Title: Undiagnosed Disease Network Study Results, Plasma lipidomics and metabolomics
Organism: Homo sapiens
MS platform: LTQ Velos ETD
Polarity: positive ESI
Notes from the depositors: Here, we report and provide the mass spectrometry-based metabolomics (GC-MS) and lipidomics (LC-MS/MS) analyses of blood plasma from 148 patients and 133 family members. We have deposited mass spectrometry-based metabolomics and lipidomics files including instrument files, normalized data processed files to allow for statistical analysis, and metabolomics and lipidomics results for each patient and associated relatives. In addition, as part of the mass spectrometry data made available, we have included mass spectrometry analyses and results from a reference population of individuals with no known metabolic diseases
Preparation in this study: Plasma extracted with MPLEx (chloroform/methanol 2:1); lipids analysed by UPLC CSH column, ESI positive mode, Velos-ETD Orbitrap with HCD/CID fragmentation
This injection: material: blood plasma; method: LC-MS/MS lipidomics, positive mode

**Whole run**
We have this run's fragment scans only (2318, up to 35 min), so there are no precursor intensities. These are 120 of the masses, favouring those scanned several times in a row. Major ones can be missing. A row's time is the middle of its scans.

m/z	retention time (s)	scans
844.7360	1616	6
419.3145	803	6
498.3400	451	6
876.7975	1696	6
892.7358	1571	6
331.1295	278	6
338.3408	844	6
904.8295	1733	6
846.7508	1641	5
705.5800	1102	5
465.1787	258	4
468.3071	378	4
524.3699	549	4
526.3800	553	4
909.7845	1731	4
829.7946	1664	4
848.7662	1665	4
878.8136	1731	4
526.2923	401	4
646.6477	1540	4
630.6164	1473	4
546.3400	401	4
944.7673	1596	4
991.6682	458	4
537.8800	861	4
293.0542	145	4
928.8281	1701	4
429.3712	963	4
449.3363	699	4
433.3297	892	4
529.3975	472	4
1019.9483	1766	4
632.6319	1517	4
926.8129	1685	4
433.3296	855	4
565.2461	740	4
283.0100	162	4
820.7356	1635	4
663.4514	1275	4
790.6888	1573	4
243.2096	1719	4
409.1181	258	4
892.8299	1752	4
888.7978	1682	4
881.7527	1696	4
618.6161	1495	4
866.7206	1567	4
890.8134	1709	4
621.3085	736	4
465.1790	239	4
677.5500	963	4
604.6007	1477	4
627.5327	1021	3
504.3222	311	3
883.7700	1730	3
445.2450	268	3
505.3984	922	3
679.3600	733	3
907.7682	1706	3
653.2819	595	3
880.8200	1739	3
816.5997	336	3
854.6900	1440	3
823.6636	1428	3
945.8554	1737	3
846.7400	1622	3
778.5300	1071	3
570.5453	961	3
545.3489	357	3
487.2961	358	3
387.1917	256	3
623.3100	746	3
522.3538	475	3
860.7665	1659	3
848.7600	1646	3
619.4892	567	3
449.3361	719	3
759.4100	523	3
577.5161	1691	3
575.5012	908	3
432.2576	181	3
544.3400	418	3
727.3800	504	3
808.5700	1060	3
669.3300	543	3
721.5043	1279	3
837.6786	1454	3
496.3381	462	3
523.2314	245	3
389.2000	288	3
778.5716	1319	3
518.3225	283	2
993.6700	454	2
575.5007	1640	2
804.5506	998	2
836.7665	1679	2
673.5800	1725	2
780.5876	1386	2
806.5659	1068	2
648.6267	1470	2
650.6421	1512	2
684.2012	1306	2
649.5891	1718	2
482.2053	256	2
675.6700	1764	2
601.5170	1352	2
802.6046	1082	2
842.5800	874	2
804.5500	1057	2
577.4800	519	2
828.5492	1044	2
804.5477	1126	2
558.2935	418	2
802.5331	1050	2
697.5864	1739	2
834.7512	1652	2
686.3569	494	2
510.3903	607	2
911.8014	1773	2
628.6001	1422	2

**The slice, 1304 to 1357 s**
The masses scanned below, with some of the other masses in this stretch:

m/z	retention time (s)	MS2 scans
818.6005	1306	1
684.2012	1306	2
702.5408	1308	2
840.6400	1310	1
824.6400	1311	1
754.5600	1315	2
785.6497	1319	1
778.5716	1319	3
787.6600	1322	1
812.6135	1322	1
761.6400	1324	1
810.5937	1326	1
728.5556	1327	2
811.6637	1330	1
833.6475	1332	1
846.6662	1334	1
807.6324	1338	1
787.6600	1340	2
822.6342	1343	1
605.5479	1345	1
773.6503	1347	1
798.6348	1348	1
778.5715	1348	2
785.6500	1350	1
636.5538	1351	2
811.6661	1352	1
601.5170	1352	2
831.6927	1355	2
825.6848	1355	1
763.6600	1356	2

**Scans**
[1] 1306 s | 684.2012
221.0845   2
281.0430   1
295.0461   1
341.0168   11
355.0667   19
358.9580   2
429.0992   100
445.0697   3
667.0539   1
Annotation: Reads as siloxane background ion. This scan alone may not settle the call. Confidence 0.93.

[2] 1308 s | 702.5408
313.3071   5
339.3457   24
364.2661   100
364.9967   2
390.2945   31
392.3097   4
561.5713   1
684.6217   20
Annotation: Composition C39H77NO7P+; not identified further. This scan alone may not settle the call.

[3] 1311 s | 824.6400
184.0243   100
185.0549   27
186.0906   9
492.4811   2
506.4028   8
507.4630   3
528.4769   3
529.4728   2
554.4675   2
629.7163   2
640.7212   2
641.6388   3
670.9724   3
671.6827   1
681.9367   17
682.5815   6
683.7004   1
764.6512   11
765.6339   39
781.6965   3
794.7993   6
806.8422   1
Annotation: Best ion formula, uncertain: C48H89NO7P+. The selected precursor is its M+2 isotope peak.

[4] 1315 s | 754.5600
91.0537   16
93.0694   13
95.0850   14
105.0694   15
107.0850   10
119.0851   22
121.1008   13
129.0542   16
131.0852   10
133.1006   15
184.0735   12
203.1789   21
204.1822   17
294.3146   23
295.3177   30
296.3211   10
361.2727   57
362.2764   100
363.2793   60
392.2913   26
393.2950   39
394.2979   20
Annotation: Low-mass fragments fit 133.1006 C10H13+, 131.0852 C10H11+, 129.0542 C6H9O3+, 121.1008 C9H13+, 119.0851 C9H11+, 107.0850 C8H11+, 105.0694 C8H9+, 95.0850 C7H11+, 93.0694 C7H9+, 91.0537 C7H7+. Often a marker: 91.0537 (benzyl or tropylium); isomers are possible. Formula: undetermined. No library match.

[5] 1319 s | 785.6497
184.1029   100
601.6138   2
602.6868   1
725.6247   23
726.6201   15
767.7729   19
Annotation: Best ion formula, uncertain: C45H90N2O6P+. This scan alone may not settle the call.

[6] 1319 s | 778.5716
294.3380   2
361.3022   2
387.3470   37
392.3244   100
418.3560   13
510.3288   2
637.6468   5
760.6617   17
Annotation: Best ion formula, uncertain: C45H81NO7P+. This scan alone may not settle the call. Some main peaks are unassigned, so the spectrum may be mixed.

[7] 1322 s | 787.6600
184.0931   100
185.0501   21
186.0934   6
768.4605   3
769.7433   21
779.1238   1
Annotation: Best ion formula, uncertain: C45H90N2O6P+. The selected precursor is its M+2 isotope peak.

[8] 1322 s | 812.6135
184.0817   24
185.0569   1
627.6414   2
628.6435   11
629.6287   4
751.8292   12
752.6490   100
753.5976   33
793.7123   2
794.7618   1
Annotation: Best ion formula, uncertain: C46H87NO8P+. Some main peaks are unassigned, so the spectrum may be mixed.

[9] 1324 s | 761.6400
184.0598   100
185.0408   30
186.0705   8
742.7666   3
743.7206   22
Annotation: Best ion formula, uncertain: C43H88N2O6P+. The selected precursor is its M+2 isotope peak.

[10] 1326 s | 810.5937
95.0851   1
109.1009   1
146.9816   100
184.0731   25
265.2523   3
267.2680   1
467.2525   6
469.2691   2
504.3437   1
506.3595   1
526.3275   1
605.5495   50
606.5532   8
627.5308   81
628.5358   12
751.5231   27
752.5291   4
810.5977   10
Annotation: Best ion formula, uncertain: C44H86NNaO8P+. This scan alone may not settle the call. Confidence 0.89.
Annotated peaks: 146.9816 = C2H5NaO4P+ | 467.2525 = C23H41NaO6P+ | 605.5495 = C39H73O4+ | 751.5231 = C41H77NaO8P+ | 810.5977 = C44H86NNaO8P+ precursor

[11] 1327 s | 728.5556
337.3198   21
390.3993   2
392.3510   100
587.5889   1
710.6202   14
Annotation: Composition C41H79NO7P+; not identified further. Confidence 0.94. Class: Glycerophospholipids. This scan alone may not settle the call.
Annotated peaks: 392.3510 = C25H46NO2+

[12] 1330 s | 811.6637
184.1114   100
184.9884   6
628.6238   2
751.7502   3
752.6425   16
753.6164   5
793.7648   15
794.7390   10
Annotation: Probably SM 42:3;O2, C47H91N2O6P, as [M+H]+. This scan alone may not settle the call. Confidence 0.74.
Annotated peaks: 184.1114 = C13H14N+ | 753.6164 = C45H86O6P+

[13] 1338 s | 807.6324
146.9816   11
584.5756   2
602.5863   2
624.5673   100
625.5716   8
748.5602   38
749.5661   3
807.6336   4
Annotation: A weak lead: SM 40:2;O2, C45H89N2O6P, [M+Na]+. Confidence 0.51.
Annotated peaks: 146.9816 = C2H5NaO4P+ | 748.5602 = C42H80NNaO6P+ | 807.6336 = C45H89N2NaO6P+ precursor

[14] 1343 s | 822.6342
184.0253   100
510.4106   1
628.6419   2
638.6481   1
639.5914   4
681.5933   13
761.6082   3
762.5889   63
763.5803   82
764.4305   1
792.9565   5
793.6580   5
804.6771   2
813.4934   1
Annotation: Best ion formula, uncertain: C48H89NO7P+. This scan alone may not settle the call.

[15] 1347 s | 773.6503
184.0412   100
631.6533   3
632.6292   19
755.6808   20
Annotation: Best ion formula, uncertain: C44H90N2O6P+.

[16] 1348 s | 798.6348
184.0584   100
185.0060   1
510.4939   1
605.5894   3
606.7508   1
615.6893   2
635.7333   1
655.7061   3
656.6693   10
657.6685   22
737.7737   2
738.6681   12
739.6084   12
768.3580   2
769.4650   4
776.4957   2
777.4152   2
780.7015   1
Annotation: Composition C46H89NO7P+; not identified further. This scan alone may not settle the call.

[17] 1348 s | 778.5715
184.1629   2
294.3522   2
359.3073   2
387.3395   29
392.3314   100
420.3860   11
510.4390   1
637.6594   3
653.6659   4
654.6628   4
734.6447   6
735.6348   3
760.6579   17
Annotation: Composition C45H81NO7P+; not identified further. Confidence 0.98. Class: Glycerophospholipids. This scan alone may not settle the call.
Annotated peaks: 392.3314 = C28H42N+

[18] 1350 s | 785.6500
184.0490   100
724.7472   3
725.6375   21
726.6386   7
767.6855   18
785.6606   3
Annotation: Probably SM 40:2;O2, C45H89N2O6P, as [M+H]+. Confidence 0.82.

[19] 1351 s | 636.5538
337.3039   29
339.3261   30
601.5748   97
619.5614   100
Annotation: Reads as inorganic or metal-containing ion. Confidence 0.80.

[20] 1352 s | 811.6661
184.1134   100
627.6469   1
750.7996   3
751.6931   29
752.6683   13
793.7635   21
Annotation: Best ion formula, uncertain: C47H92N2O6P+.

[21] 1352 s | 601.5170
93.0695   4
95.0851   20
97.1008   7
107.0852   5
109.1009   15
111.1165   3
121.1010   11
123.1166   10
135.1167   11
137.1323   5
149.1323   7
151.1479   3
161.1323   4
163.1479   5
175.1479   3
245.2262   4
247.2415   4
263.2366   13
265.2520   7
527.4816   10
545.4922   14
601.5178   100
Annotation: Best ion formula, uncertain: C39H69O4+. Confidence 0.85.
Annotated peaks: 93.0695 = C7H9+ | 95.0851 = C7H11+ | 97.1008 = C7H13+ | 107.0852 = C8H11+ | 109.1009 = C8H13+ | 111.1165 = C8H15+ | 121.1010 = C9H13+ | 123.1166 = C9H15+ | 135.1167 = C10H15+ | 137.1323 = C10H17+ | 149.1323 = C11H17+ | 151.1479 = C11H19+ | 161.1323 = C12H17+ | 163.1479 = C12H19+ | 175.1479 = C13H19+ | 245.2262 = C18H29+ | 247.2415 = C18H31+ | 263.2366 = C18H31O+ | 265.2520 = C18H33O+ | 527.4816 = C36H63O2+ | 545.4922 = C36H65O3+ | 601.5178 = C39H69O4+ precursor

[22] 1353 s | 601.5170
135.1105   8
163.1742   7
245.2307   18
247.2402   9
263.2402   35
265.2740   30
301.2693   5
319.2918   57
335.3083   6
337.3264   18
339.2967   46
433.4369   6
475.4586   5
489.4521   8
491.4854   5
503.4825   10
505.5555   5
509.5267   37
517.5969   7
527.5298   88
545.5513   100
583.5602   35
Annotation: Best ion formula, uncertain: C39H69O4+.

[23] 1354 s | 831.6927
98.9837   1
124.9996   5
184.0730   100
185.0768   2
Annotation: C47H96N2O7P+; most likely C47H95N2O7P as [M+H]+. No structure assigned. Confidence 0.85.
Annotated peaks: 124.9996 = C2H6O4P+ | 184.0730 = C5H15NO4P+

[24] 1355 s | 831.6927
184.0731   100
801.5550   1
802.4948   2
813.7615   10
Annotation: C47H96N2O7P+; most likely C47H95N2O7P as [M+H]+. No structure assigned. Confidence 0.82.
Annotated peaks: 184.0731 = C5H15NO4P+

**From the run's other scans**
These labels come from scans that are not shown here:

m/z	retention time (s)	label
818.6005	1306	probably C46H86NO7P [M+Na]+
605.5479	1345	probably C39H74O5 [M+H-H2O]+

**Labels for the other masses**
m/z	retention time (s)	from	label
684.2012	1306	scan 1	probably a siloxane background ion
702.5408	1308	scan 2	probably C39H77NO7P+
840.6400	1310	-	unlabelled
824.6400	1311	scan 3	perhaps an isotope peak of C48H89NO7P+
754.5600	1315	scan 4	unlabelled
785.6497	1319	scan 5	tentatively C45H90N2O6P+
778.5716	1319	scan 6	tentatively C45H81NO7P+ (the spectrum may be mixed)
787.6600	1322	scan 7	perhaps an isotope peak of C45H90N2O6P+
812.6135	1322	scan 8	tentatively C46H87NO8P+ (the spectrum may be mixed)
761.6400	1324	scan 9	perhaps an isotope peak of C43H88N2O6P+
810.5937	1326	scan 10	tentatively C44H86NNaO8P+
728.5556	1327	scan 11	probably C41H79NO7P+
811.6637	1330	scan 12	likely SM 42:3;O2, C47H91N2O6P [M+H]+
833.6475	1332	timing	probably [M+Na]+ of the molecule that gives 811.6637 (likely SM 42:3;O2)
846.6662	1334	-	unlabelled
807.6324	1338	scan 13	tentatively SM 40:2;O2, C45H89N2O6P [M+Na]+
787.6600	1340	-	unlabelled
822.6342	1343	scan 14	tentatively C48H89NO7P+
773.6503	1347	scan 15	tentatively C44H90N2O6P+
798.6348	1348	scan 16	probably C46H89NO7P+
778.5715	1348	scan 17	probably C45H81NO7P+
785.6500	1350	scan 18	likely SM 40:2;O2, C45H89N2O6P [M+H]+
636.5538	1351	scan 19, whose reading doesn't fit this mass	unlabelled
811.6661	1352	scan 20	tentatively C47H92N2O6P+
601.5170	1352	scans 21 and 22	tentatively C39H69O4+
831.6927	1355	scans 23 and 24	probably C47H95N2O7P [M+H]+
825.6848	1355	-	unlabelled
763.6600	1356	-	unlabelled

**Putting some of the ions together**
- At 1330 s, 2 masses probably come from one molecule, likely SM 42:3;O2 (C47H91N2O6P): 811.6637 [M+H]+ and 833.6475 [M+Na]+.